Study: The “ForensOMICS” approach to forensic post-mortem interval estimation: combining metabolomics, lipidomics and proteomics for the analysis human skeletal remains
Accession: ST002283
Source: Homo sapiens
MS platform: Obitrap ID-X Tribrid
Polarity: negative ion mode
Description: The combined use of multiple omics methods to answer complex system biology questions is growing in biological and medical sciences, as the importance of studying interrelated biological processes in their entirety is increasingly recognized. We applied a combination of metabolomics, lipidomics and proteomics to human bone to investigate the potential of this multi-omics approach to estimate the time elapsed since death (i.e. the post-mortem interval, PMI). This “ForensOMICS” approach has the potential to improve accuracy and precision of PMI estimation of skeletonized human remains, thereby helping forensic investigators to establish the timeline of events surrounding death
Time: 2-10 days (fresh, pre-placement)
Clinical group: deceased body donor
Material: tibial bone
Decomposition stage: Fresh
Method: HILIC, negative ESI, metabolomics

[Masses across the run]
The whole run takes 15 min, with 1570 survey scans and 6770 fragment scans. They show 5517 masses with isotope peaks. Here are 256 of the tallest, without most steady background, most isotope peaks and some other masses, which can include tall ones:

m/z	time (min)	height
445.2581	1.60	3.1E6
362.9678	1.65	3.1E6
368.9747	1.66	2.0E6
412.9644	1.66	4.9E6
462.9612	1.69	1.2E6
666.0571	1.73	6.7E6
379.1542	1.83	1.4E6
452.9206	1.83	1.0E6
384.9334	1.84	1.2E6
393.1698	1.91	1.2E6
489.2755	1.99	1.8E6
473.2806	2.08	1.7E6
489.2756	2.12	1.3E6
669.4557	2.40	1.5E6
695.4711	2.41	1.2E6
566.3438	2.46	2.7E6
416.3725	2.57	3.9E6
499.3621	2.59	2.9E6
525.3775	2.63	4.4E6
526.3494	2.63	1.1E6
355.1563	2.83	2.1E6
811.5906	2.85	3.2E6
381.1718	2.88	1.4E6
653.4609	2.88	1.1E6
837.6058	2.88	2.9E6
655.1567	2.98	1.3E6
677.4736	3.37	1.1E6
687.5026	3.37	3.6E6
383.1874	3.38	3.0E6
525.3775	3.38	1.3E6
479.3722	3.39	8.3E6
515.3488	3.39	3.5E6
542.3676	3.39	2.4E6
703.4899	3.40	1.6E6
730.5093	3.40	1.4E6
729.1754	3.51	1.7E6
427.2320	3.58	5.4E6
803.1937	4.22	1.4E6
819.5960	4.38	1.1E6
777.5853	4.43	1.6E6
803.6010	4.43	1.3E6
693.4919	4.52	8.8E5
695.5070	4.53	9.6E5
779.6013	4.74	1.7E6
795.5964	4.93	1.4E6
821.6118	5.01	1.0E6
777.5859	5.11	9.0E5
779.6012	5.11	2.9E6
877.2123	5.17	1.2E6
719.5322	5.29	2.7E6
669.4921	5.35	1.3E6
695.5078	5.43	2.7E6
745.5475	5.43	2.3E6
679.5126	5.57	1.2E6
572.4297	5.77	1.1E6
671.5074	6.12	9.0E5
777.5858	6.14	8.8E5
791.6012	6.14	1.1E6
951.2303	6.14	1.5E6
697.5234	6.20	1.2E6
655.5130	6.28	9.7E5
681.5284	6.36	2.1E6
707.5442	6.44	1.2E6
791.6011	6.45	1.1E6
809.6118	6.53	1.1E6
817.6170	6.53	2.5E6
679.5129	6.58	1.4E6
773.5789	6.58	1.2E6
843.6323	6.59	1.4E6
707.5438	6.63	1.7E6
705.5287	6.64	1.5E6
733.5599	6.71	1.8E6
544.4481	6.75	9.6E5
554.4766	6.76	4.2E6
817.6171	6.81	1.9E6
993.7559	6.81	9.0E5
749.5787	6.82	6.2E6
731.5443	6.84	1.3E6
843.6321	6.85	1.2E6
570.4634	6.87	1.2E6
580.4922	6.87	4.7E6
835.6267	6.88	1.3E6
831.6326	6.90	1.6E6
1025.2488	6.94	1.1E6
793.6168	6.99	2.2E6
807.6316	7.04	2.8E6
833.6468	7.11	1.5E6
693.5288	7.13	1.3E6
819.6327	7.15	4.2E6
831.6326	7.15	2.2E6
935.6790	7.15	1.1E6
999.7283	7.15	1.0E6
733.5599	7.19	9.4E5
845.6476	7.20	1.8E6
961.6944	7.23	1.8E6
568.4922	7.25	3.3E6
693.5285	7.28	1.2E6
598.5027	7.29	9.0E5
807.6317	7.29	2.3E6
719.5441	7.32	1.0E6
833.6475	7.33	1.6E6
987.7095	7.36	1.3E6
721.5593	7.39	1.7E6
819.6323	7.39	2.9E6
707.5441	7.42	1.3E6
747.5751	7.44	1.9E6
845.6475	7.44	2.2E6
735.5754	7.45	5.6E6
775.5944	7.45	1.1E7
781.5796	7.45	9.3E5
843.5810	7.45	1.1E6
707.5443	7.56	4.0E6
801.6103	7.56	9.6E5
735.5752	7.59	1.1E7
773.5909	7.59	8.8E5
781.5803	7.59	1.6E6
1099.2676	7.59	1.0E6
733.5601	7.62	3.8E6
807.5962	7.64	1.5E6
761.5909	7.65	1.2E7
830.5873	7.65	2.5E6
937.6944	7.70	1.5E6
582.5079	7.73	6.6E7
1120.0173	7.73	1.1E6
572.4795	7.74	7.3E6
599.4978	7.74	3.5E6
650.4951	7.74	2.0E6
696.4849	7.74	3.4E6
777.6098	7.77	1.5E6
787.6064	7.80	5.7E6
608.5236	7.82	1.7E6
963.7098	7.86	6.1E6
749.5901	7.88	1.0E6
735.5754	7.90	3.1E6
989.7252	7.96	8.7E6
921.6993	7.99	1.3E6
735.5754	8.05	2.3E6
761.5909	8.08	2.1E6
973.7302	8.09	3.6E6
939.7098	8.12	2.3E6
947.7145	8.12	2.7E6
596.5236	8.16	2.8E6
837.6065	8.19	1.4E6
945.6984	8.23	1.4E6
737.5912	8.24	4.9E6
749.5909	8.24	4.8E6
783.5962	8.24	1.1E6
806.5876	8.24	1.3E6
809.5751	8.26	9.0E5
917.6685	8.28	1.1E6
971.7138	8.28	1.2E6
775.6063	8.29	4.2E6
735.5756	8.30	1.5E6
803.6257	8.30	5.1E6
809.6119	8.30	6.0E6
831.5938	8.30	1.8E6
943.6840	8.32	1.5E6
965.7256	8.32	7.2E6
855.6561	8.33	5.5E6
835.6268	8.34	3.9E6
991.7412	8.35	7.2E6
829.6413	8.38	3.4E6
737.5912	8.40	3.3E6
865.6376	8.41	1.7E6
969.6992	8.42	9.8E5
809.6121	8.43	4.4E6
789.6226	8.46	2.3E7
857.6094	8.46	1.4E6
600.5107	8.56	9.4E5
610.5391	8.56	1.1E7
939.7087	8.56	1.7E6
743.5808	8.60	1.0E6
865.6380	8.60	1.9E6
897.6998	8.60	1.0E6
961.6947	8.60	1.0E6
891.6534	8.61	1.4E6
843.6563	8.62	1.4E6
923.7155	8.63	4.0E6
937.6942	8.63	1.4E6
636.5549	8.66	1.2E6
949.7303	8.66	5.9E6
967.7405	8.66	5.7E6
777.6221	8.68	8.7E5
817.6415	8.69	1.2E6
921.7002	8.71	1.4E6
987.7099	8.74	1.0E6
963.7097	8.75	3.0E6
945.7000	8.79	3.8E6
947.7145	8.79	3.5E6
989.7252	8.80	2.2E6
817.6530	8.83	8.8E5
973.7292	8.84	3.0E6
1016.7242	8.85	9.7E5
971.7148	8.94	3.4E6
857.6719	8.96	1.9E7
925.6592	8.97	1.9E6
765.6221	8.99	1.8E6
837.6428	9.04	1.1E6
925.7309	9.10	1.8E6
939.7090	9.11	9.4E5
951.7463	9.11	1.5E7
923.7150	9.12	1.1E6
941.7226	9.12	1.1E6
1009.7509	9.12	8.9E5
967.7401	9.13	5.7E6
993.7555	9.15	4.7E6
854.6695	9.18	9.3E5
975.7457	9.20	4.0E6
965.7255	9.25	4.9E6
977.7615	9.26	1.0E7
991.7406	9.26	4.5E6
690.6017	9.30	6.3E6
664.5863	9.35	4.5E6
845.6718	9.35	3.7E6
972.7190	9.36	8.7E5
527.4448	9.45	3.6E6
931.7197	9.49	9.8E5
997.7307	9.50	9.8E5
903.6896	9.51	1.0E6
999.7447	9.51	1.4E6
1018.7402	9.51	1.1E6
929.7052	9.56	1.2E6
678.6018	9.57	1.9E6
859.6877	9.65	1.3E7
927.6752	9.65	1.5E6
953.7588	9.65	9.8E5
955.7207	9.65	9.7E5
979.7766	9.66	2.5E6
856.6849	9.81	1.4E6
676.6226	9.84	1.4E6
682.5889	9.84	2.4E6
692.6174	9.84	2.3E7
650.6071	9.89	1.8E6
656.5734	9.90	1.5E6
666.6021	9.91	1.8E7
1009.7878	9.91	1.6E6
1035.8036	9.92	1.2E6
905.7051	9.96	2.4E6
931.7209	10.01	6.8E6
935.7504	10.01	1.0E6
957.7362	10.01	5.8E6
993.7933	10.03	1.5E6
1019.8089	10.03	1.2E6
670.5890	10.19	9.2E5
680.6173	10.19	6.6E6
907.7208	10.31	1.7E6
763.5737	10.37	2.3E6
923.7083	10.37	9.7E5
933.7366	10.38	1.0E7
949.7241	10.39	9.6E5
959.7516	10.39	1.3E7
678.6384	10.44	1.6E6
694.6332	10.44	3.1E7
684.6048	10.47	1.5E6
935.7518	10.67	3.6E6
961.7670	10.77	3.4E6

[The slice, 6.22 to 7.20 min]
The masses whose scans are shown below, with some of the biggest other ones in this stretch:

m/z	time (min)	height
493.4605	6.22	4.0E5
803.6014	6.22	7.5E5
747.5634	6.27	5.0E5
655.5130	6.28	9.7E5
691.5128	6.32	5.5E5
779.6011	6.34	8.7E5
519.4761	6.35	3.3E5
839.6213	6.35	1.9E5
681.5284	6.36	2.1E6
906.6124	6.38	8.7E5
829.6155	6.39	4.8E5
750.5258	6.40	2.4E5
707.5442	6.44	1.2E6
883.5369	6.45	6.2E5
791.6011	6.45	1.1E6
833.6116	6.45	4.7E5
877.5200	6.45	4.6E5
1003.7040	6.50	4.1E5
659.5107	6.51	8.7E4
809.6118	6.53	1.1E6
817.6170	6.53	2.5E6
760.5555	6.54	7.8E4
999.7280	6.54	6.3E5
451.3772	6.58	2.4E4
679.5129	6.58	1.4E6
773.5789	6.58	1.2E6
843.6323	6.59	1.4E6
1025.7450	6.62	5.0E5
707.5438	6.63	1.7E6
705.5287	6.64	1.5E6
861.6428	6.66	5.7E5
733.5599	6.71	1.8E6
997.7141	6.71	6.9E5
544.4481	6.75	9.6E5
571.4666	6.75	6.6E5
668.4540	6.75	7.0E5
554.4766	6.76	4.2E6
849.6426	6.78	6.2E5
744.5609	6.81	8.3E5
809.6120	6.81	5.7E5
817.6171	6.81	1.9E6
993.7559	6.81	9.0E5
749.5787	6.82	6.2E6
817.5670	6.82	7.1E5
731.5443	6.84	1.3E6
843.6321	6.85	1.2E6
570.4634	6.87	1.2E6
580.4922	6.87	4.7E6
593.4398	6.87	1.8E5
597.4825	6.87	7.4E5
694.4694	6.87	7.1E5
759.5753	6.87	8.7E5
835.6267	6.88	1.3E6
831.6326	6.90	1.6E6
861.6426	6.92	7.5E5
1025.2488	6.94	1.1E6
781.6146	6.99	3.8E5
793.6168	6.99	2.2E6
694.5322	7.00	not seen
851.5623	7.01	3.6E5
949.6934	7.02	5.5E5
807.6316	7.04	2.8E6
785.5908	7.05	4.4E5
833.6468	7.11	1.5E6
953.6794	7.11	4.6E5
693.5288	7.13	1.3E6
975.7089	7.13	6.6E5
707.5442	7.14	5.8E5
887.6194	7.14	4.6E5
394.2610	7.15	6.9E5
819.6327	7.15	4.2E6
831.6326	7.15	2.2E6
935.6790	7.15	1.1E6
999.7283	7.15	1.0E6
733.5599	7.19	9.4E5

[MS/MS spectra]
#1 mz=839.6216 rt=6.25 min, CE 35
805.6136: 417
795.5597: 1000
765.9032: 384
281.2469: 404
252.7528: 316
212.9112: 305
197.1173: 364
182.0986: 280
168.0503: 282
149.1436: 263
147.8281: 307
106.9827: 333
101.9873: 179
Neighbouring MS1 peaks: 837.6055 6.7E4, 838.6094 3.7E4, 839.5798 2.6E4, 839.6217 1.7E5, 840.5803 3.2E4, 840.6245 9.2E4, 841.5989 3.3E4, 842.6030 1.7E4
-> Best ion formula, uncertain: C48H87O11-. Another ion of the same compound would help confirm this.

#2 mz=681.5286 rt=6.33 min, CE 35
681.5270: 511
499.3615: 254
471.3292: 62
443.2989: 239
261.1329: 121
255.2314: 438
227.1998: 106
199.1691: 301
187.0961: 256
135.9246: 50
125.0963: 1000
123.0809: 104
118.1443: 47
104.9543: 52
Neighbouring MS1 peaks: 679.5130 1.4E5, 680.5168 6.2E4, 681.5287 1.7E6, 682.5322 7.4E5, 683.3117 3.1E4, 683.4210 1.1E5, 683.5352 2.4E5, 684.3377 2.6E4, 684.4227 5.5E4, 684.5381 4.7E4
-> Best ion formula, uncertain: C40H73O8-.
Peaks: 123.0809 = C8H11O- | 125.0963 = C8H13O- | 187.0961 = C9H15O4- | 199.1691 = C12H23O2- | 227.1998 = C14H27O2- | 255.2314 = C16H31O2- | 261.1329 = C12H21O6- | 443.2989 = C24H43O7- | 471.3292 = C26H47O7- | 499.3615 = C28H51O7- | 681.5270 = C40H73O8- precursor

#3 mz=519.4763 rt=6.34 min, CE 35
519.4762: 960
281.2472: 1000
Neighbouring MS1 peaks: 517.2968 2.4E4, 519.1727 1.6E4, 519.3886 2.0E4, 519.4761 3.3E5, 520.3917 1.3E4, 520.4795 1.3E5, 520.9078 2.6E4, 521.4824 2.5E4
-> Likely formula C34H64O3 ([M-H]-, ion C34H63O3-). This scan alone may not settle the call. Confidence 0.91.
Peaks: 281.2472 = C18H33O2- | 519.4762 = C34H63O3- precursor
Chance of each structure for C34H64O3 [M-H]-: [(Z,12R)-12-hydroxyoctadec-9-enyl] (Z)-hexadec-9-enoate, CCCCCCC=CCCCCCCCC(=O)OCCCCCCCCC=CCC(O)CCCCCC: 18% | [(Z)-hexadec-9-enoyl] octadecanoate, CCCCCCC=CCCCCCCCC(=O)OC(=O)CCCCCCCCCCCCCCCCC: 10% | 16-hydroxyhexadecyl (9Z,12Z)-octadeca-9,12-dienoate, CCCCCC=CCC=CCCCCCCCC(=O)OCCCCCCCCCCCCCCCCO: 5% | not listed: 67%

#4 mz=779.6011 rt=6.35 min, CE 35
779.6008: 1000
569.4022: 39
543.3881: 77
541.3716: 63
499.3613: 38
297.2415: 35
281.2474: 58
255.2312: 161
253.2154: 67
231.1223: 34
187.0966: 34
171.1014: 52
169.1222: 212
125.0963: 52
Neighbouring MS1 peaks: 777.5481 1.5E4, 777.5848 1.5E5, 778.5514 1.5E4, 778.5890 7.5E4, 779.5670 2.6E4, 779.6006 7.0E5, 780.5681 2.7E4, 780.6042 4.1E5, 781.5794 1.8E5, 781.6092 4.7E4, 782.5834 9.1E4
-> Best ion formula, uncertain: C46H83O9-.
Peaks: 125.0963 = C8H13O- | 169.1222 = C10H17O2- | 171.1014 = C9H15O3- | 187.0966 = C9H15O4- | 231.1223 = C11H19O5- | 253.2154 = C16H29O2- | 255.2312 = C16H31O2- | 281.2474 = C18H33O2- | 297.2415 = C18H33O3- | 499.3613 = C28H51O7- | 541.3716 = C30H53O8- | 543.3881 = C30H55O8- | 569.4022 = C32H57O8- | 779.6008 = C46H83O9- precursor

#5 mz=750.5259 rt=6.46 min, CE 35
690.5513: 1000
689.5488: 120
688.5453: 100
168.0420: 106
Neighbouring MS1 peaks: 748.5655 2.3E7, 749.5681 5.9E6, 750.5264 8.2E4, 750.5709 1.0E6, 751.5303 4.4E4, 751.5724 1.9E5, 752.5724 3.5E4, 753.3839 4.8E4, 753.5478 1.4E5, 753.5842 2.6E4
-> Composition C39H77NO10P-; not identified further. This scan alone may not settle the call. The spectrum may be mixed.

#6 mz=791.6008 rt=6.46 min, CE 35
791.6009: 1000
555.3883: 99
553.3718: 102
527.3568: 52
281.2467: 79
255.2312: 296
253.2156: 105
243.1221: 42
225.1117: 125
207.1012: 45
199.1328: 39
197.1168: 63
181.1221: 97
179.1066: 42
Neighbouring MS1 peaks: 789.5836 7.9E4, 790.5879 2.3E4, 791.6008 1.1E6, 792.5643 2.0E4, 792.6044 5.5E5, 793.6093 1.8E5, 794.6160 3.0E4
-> Best ion formula, uncertain: C47H83O9-. Confidence 0.67.
Peaks: 179.1066 = C11H15O2- | 181.1221 = C11H17O2- | 197.1168 = C11H17O3- | 199.1328 = C11H19O3- | 207.1012 = C12H15O3- | 225.1117 = C12H17O4- | 243.1221 = C12H19O5- | 253.2156 = C16H29O2- | 255.2312 = C16H31O2- | 281.2467 = C18H33O2- | 527.3568 = C29H51O8- | 553.3718 = C31H53O8- | 555.3883 = C31H55O8- | 791.6009 = C47H83O9- precursor

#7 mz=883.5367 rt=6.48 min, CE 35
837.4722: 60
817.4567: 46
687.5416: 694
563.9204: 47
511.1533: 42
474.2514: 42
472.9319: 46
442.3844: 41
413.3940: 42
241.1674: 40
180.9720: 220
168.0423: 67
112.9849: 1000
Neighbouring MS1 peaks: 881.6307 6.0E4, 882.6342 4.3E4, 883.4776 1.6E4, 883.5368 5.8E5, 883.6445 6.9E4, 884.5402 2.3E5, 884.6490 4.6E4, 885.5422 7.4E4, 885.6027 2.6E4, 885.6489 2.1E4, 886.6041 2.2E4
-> Best ion formula, uncertain: C47H80O13P-. This scan alone may not settle the call. Some main peaks are unassigned, so the spectrum may be mixed.

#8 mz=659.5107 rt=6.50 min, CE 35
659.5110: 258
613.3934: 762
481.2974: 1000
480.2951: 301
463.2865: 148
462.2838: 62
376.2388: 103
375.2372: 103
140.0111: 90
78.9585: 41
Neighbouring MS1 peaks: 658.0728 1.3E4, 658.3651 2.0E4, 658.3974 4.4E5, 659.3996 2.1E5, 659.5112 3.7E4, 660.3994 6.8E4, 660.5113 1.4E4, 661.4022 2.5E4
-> Best ion formula, uncertain: C36H72N2O6P-. Some main peaks are unassigned, so the spectrum may be mixed. The spectrum may be mixed.

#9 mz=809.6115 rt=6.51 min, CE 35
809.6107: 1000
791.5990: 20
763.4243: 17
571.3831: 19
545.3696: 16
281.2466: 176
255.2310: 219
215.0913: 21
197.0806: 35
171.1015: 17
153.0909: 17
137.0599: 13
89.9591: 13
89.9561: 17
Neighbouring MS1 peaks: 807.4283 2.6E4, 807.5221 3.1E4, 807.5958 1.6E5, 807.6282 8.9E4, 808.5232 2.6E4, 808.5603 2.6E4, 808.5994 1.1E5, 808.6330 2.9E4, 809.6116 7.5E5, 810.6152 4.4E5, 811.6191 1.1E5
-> Best ion formula, uncertain: C47H85O10-. Confidence 0.83.
Peaks: 137.0599 = C8H9O2- | 153.0909 = C9H13O2- | 171.1015 = C9H15O3- | 197.0806 = C10H13O4- | 215.0913 = C10H15O5- | 255.2310 = C16H31O2- | 281.2466 = C18H33O2- | 545.3696 = C29H53O9- | 571.3831 = C31H55O9- | 791.5990 = C47H83O9- loss of H2O | 809.6107 = C47H85O10- precursor

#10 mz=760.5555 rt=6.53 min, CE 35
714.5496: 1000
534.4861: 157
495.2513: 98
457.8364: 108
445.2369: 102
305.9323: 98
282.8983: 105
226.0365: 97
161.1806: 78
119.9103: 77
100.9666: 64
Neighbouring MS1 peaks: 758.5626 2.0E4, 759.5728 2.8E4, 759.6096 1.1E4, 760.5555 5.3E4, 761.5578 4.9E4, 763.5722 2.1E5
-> Composition C41H78NO11-; not identified further. Confidence 0.98. Class: Sphingolipids. This scan alone may not settle the call.
Peaks: 226.0365 = C9H8NO6- | 534.4861 = C34H64NO3- | 714.5496 = C40H76NO9- loss of CH2O2

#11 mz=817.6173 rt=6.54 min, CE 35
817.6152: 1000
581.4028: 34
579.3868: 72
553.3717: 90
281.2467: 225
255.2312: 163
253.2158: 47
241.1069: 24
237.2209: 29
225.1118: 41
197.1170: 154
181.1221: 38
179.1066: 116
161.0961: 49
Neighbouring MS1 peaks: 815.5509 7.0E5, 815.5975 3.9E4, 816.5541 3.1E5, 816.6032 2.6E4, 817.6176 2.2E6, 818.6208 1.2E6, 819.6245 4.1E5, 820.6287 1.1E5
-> Best ion formula, uncertain: C49H85O9-.
Peaks: 161.0961 = C11H13O- | 179.1066 = C11H15O2- | 181.1221 = C11H17O2- | 197.1170 = C11H17O3- | 225.1118 = C12H17O4- | 237.2209 = C16H29O- | 241.1069 = C12H17O5- | 253.2158 = C16H29O2- | 255.2312 = C16H31O2- | 281.2467 = C18H33O2- | 553.3717 = C31H53O8- | 579.3868 = C33H55O8- | 581.4028 = C33H57O8- | 817.6152 = C49H85O9- precursor

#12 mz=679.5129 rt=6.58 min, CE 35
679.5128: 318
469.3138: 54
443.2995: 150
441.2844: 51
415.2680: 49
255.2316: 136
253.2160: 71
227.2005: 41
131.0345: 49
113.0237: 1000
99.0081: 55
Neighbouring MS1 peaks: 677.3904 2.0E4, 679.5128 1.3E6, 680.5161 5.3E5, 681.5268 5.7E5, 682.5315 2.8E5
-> Likely formula C40H72O8 ([M-H]-, ion C40H71O8-). Confidence 0.96. Class: Glycerolipids.
Peaks: 99.0081 = C4H3O3- | 113.0237 = C5H5O3- | 131.0345 = C5H7O4- | 227.2005 = C14H27O2- | 253.2160 = C16H29O2- | 255.2316 = C16H31O2- | 415.2680 = C22H39O7- | 441.2844 = C24H41O7- | 443.2995 = C24H43O7- | 469.3138 = C26H45O7- | 679.5128 = C40H71O8- precursor

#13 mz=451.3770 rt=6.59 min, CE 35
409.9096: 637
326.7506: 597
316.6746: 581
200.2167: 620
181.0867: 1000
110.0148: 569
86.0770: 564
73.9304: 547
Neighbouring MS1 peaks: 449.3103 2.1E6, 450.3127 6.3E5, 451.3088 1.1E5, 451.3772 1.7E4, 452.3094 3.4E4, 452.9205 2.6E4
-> Best ion formula, uncertain: C28H51O4-. This scan alone may not settle the call. Some main peaks are unassigned, so the spectrum may be mixed. The spectrum may be mixed.

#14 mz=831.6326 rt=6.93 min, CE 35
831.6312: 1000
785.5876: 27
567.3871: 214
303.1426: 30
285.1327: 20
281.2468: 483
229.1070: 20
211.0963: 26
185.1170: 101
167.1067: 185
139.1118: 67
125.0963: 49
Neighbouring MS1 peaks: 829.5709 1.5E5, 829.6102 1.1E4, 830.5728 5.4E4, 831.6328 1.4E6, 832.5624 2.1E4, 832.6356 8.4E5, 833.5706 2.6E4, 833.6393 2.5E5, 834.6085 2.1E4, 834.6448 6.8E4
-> Best ion formula, uncertain: C50H87O9-.
Peaks: 125.0963 = C8H13O- | 139.1118 = C9H15O- | 167.1067 = C10H15O2- | 185.1170 = C10H17O3- | 211.0963 = C11H15O4- | 229.1070 = C11H17O5- | 281.2468 = C18H33O2- | 285.1327 = C14H21O6- | 303.1426 = C14H23O7- | 567.3871 = C32H55O8- | 785.5876 = C48H81O8- loss of C2H6O | 831.6312 = C50H87O9- precursor

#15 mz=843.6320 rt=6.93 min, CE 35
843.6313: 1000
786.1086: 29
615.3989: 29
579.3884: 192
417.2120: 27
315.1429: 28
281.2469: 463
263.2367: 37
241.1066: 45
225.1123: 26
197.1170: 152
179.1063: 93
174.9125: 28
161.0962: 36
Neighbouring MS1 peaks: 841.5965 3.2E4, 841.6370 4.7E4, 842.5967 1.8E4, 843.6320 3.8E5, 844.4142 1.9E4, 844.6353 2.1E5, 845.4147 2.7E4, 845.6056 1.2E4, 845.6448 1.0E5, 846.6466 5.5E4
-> Best ion formula, uncertain: C51H87O9-.
Peaks: 161.0962 = C11H13O- | 179.1063 = C11H15O2- | 197.1170 = C11H17O3- | 225.1123 = C12H17O4- | 241.1066 = C12H17O5- | 263.2367 = C18H31O- | 281.2469 = C18H33O2- | 315.1429 = C15H23O7- | 417.2120 = C20H33O9- | 579.3884 = C33H55O8- | 843.6313 = C51H87O9- precursor

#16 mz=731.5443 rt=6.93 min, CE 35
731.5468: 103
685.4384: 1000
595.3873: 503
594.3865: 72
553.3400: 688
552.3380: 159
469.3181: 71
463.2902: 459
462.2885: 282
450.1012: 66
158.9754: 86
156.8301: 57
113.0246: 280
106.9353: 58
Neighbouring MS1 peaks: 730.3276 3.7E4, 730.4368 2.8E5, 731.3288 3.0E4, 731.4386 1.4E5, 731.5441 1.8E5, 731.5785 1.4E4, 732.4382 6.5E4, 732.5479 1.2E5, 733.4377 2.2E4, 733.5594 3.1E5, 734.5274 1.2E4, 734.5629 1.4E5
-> Formula: undetermined. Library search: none. The spectrum may be mixed.

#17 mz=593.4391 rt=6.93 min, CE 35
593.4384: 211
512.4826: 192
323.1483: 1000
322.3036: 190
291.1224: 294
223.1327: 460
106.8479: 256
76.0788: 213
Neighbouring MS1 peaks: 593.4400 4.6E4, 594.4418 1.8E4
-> Best ion formula, uncertain: C35H61O7-. This scan alone may not settle the call. Confidence 0.79.
Peaks: 223.1327 = C13H19O3- | 291.1224 = C16H19O5- | 323.1483 = C17H23O6- | 593.4384 = C35H61O7- precursor

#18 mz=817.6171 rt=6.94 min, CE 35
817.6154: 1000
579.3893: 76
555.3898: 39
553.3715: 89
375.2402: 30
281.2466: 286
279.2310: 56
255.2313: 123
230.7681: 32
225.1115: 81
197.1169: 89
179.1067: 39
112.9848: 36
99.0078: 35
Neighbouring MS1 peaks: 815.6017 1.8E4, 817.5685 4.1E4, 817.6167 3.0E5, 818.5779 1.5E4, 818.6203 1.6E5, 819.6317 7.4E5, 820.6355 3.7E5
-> Best ion formula, uncertain: C49H85O9-.
Peaks: 99.0078 = C4H3O3- | 179.1067 = C11H15O2- | 197.1169 = C11H17O3- | 225.1115 = C12H17O4- | 255.2313 = C16H31O2- | 279.2310 = C18H31O2- | 281.2466 = C18H33O2- | 375.2402 = C19H35O7- | 553.3715 = C31H53O8- | 555.3898 = C31H55O8- | 579.3893 = C33H55O8- | 817.6154 = C49H85O9- precursor

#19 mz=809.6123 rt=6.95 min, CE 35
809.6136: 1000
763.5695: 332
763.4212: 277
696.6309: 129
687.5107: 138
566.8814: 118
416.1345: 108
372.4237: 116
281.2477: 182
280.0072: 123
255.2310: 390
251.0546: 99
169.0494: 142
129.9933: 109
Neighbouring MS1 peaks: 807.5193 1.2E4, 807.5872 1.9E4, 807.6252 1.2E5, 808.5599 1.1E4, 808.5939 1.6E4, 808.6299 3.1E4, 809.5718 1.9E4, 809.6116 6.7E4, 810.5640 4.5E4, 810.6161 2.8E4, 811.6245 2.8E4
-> Best ion formula, uncertain: C47H85O10-. This scan alone may not settle the call. Confidence 0.81.
Peaks: 169.0494 = C8H9O4- | 251.0546 = C12H11O6- | 255.2310 = C16H31O2- | 281.2477 = C18H33O2- | 763.5695 = C45H79O9- loss of C2H6O | 809.6136 = C47H85O10- precursor

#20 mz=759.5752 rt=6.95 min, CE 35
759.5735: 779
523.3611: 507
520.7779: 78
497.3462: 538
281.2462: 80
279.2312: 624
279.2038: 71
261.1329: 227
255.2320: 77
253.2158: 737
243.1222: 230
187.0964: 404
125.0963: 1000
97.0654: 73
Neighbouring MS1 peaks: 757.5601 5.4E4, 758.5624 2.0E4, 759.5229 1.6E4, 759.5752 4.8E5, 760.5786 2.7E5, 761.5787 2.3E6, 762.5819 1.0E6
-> Best ion formula, uncertain: C46H79O8-.
Peaks: 97.0654 = C6H9O- | 125.0963 = C8H13O- | 187.0964 = C9H15O4- | 243.1222 = C12H19O5- | 253.2158 = C16H29O2- | 255.2320 = C16H31O2- | 261.1329 = C12H21O6- | 279.2312 = C18H31O2- | 281.2462 = C18H33O2- | 497.3462 = C28H49O7- | 523.3611 = C30H51O7- | 759.5735 = C46H79O8- precursor

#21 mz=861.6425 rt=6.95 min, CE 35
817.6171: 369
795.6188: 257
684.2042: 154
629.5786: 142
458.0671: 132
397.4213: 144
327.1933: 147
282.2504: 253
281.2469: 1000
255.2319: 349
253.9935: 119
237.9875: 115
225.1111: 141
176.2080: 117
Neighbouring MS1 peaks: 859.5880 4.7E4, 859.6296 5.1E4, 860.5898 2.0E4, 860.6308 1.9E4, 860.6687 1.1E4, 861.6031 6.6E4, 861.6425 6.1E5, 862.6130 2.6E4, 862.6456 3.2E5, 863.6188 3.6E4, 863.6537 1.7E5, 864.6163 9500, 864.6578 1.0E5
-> Best ion formula, uncertain: C51H89O10-. Another ion of the same compound would help confirm this. Confidence 0.52.
Peaks: 225.1111 = C12H17O4- | 255.2319 = C16H31O2- | 281.2469 = C18H33O2- | 327.1933 = C21H27O3- | 795.6188 = C50H83O7- | 817.6171 = C49H85O9- loss of C2H4O

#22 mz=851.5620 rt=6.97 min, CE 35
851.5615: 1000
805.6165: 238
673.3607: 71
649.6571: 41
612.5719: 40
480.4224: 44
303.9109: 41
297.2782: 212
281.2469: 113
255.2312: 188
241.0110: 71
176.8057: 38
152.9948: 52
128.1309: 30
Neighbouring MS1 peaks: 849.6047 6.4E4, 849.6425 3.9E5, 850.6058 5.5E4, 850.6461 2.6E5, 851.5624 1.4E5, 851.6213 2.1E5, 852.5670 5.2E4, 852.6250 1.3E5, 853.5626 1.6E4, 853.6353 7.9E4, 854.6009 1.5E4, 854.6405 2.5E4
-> Best ion formula, uncertain: C44H84O13P-. This scan alone may not settle the call. Confidence 0.73. The spectrum may be mixed.
Peaks: 152.9948 = C3H6O5P- | 255.2312 = C16H31O2- | 281.2469 = C18H33O2- | 297.2782 = C19H37O2- | 851.5615 = C44H84O13P- precursor

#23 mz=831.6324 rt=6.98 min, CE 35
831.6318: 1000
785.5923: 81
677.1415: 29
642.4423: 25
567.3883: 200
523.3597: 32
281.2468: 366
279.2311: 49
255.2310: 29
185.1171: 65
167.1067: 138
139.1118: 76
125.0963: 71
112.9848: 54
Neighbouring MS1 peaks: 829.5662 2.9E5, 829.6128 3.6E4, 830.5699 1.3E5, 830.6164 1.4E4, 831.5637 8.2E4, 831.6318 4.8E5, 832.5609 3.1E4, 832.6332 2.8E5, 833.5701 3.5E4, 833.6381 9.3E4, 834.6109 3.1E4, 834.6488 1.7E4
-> Best ion formula, uncertain: C50H87O9-.
Peaks: 125.0963 = C8H13O- | 139.1118 = C9H15O- | 167.1067 = C10H15O2- | 185.1171 = C10H17O3- | 255.2310 = C16H31O2- | 279.2311 = C18H31O2- | 281.2468 = C18H33O2- | 523.3597 = C30H51O7- | 567.3883 = C32H55O8- | 785.5923 = C48H81O8- loss of C2H6O | 831.6318 = C50H87O9- precursor

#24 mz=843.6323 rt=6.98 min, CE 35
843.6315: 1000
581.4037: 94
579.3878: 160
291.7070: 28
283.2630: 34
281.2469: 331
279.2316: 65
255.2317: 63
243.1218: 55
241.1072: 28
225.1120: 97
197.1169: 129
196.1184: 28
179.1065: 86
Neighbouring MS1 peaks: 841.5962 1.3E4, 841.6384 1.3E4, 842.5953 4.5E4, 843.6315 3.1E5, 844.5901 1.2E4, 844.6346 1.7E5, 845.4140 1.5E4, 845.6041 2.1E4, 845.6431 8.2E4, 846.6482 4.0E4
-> Best ion formula, uncertain: C51H87O9-.
Peaks: 179.1065 = C11H15O2- | 197.1169 = C11H17O3- | 225.1120 = C12H17O4- | 241.1072 = C12H17O5- | 243.1218 = C12H19O5- | 255.2317 = C16H31O2- | 279.2316 = C18H31O2- | 281.2469 = C18H33O2- | 283.2630 = C18H35O2- | 579.3878 = C33H55O8- | 581.4037 = C33H57O8- | 843.6315 = C51H87O9- precursor

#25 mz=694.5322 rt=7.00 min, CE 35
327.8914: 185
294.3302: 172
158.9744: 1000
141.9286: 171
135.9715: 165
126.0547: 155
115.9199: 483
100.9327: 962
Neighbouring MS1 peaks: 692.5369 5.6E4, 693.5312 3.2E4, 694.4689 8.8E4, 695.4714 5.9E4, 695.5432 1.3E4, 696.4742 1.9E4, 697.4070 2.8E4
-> Likely inorganic or metal-containing ion. Confidence 0.80.

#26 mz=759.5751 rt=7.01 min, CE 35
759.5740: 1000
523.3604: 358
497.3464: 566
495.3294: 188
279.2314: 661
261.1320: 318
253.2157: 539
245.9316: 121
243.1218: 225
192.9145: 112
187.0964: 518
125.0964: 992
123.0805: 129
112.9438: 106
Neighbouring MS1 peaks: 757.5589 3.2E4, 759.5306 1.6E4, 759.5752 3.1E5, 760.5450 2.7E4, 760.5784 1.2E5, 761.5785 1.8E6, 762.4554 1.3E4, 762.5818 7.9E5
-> Best ion formula, uncertain: C46H79O8-.
Peaks: 123.0805 = C8H11O- | 125.0964 = C8H13O- | 187.0964 = C9H15O4- | 243.1218 = C12H19O5- | 253.2157 = C16H29O2- | 261.1320 = C12H21O6- | 279.2314 = C18H31O2- | 495.3294 = C28H47O7- | 497.3464 = C28H49O7- | 523.3604 = C30H51O7- | 759.5740 = C46H79O8- precursor

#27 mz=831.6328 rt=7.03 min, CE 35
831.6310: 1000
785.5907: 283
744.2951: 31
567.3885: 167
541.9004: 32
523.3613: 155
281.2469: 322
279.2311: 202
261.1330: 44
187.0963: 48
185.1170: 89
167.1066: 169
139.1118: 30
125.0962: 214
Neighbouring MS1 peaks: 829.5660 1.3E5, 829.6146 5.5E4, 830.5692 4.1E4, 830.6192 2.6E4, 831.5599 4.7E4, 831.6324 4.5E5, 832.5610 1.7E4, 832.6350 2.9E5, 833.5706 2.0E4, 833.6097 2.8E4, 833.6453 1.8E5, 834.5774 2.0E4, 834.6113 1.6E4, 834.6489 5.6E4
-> Best ion formula, uncertain: C50H87O9-.
Peaks: 125.0962 = C8H13O- | 139.1118 = C9H15O- | 167.1066 = C10H15O2- | 185.1170 = C10H17O3- | 187.0963 = C9H15O4- | 261.1330 = C12H21O6- | 279.2311 = C18H31O2- | 281.2469 = C18H33O2- | 523.3613 = C30H51O7- | 567.3885 = C32H55O8- | 785.5907 = C48H81O8- loss of C2H6O | 831.6310 = C50H87O9- precursor

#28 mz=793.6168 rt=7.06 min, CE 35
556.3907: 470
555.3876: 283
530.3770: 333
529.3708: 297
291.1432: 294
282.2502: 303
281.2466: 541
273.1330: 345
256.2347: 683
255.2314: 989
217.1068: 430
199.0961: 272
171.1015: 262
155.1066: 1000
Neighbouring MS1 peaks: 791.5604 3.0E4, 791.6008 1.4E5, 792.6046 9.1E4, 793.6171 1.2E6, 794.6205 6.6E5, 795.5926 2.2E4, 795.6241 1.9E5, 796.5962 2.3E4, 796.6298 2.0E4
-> Best ion formula, uncertain: C47H85O9-.
Peaks: 155.1066 = C9H15O2- | 171.1015 = C9H15O3- | 199.0961 = C10H15O4- | 217.1068 = C10H17O5- | 255.2314 = C16H31O2- | 273.1330 = C13H21O6- | 281.2466 = C18H33O2- | 291.1432 = C13H23O7- | 529.3708 = C29H53O8- | 555.3876 = C31H55O8-

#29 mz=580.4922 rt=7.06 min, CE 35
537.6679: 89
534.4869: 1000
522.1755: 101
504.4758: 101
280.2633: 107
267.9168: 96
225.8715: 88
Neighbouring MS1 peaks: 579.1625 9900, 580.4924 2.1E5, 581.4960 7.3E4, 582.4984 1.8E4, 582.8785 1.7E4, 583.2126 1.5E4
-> Best ion formula, uncertain: C35H66NO5-. Confidence 0.85.
Peaks: 280.2633 = C18H34NO- | 504.4758 = C33H62NO2- loss of C2H4O3 | 534.4869 = C34H64NO3- loss of CH2O2

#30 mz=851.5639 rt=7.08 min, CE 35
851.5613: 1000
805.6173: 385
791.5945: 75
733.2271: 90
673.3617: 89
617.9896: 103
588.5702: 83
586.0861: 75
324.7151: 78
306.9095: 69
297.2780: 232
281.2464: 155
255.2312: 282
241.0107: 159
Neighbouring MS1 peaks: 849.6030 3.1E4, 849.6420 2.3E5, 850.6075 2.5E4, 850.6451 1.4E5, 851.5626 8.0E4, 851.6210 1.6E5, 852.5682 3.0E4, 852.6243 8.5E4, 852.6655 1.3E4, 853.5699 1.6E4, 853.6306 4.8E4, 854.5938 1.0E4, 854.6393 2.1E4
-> Best ion formula, uncertain: C44H84O13P-. The spectrum may be mixed.

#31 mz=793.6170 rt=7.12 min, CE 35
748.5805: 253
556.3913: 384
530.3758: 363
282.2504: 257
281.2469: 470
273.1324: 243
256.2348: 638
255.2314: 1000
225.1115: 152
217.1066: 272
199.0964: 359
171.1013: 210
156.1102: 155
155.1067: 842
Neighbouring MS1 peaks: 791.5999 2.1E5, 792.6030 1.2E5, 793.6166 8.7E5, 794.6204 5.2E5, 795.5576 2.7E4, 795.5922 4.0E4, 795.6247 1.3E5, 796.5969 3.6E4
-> Best ion formula, uncertain: C47H85O9-.
Peaks: 155.1067 = C9H15O2- | 171.1013 = C9H15O3- | 199.0964 = C10H15O4- | 217.1066 = C10H17O5- | 225.1115 = C12H17O4- | 255.2314 = C16H31O2- | 273.1324 = C13H21O6- | 281.2469 = C18H33O2-

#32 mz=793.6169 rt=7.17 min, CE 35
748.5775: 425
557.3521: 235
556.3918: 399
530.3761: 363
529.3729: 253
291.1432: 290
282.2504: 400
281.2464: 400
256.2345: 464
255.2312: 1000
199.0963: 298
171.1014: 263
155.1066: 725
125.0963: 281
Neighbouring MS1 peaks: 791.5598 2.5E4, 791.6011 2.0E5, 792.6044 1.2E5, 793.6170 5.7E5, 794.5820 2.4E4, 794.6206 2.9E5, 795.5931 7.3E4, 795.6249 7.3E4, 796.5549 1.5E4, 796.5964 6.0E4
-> Best ion formula, uncertain: C47H85O9-.
Peaks: 125.0963 = C8H13O- | 155.1066 = C9H15O2- | 171.1014 = C9H15O3- | 199.0963 = C10H15O4- | 255.2312 = C16H31O2- | 281.2464 = C18H33O2- | 291.1432 = C13H23O7- | 529.3729 = C29H53O8-

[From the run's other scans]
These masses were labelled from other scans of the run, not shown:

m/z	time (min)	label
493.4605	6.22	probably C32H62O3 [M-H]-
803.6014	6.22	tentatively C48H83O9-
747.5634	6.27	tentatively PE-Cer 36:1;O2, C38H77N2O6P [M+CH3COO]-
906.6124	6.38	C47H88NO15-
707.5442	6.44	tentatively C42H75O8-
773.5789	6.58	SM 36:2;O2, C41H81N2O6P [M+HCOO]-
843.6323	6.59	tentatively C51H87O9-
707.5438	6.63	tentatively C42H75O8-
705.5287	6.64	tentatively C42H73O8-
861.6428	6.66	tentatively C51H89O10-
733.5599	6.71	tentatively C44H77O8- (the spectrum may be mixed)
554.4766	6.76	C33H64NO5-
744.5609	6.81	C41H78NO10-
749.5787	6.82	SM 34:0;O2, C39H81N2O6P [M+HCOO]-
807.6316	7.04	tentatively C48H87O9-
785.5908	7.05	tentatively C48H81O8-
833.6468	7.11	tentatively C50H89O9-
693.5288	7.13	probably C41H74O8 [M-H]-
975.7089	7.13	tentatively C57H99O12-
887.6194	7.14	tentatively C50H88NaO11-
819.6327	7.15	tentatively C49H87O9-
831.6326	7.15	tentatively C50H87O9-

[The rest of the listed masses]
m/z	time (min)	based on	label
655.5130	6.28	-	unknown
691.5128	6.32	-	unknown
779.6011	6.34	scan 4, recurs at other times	tentatively C46H83O9- (perhaps background, or a peak's tail)
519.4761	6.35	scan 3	probably C34H64O3 [M-H]-
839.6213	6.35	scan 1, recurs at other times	tentatively C48H87O11- (perhaps background, or a peak's tail)
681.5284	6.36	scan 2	tentatively C40H73O8-
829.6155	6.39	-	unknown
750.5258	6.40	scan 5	probably C39H77NO10P- (the spectrum may be mixed)
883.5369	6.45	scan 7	tentatively C47H80O13P- (the spectrum may be mixed)
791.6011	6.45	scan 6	tentatively C47H83O9-
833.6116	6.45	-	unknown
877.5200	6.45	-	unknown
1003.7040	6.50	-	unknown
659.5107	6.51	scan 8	tentatively C36H72N2O6P- (the spectrum may be mixed)
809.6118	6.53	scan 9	tentatively C47H85O10-
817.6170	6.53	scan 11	tentatively C49H85O9-
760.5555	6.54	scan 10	probably C41H78NO11-
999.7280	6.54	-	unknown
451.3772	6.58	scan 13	tentatively C28H51O4- (the spectrum may be mixed)
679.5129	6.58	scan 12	probably C40H72O8 [M-H]-
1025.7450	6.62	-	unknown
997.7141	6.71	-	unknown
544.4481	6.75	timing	probably [M+Cl]- of the molecule that gives 554.4766 (C32H63NO3)
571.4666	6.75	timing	probably [M+NO3]- of the molecule that gives 554.4766 (C32H63NO3)
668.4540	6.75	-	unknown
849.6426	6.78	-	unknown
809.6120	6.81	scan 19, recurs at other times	tentatively C47H85O10- (perhaps background, or a peak's tail)
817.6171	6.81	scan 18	tentatively C49H85O9-
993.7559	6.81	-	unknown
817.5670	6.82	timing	probably [M+HCOO+HCOONa]- of the molecule that gives 749.5787 (SM 34:0;O2)
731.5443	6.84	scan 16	unknown
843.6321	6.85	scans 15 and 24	tentatively C51H87O9-
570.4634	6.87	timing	probably [M+Cl]- of the molecule that gives 580.4922 (tentatively C34H65NO3)
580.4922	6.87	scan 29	tentatively C35H66NO5-, which with 570.4634 and 597.4825 fits [M+HCOO]- of C34H65NO3
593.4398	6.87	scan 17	tentatively C35H61O7-
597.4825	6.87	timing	probably [M+NO3]- of the molecule that gives 580.4922 (tentatively C34H65NO3)
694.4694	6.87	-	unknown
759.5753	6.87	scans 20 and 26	tentatively C46H79O8-
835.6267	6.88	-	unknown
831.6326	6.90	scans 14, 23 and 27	tentatively C50H87O9-
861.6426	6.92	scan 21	tentatively C51H89O10-
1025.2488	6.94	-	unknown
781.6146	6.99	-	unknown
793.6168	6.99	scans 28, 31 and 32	tentatively C47H85O9-
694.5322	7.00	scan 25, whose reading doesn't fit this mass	unknown
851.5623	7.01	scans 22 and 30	tentatively C44H84O13P- (the spectrum may be mixed)
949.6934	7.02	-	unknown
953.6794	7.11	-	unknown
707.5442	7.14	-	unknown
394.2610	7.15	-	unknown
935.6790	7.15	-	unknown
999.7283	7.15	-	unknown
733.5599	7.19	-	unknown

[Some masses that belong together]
- At 6.76 min, 3 masses probably come from one molecule, C32H63NO3: 554.4766 [M+HCOO]-, 544.4481 [M+Cl]- and 571.4666 [M+NO3]-.
- At 6.82 min, 2 masses probably come from one molecule, SM 34:0;O2 (C39H81N2O6P): 749.5787 [M+HCOO]- and 817.5670 [M+HCOO+HCOONa]-.
- At 6.87 min, 3 masses probably come from one molecule, C34H65NO3: 580.4922 [M+HCOO]-, 570.4634 [M+Cl]- and 597.4825 [M+NO3]-.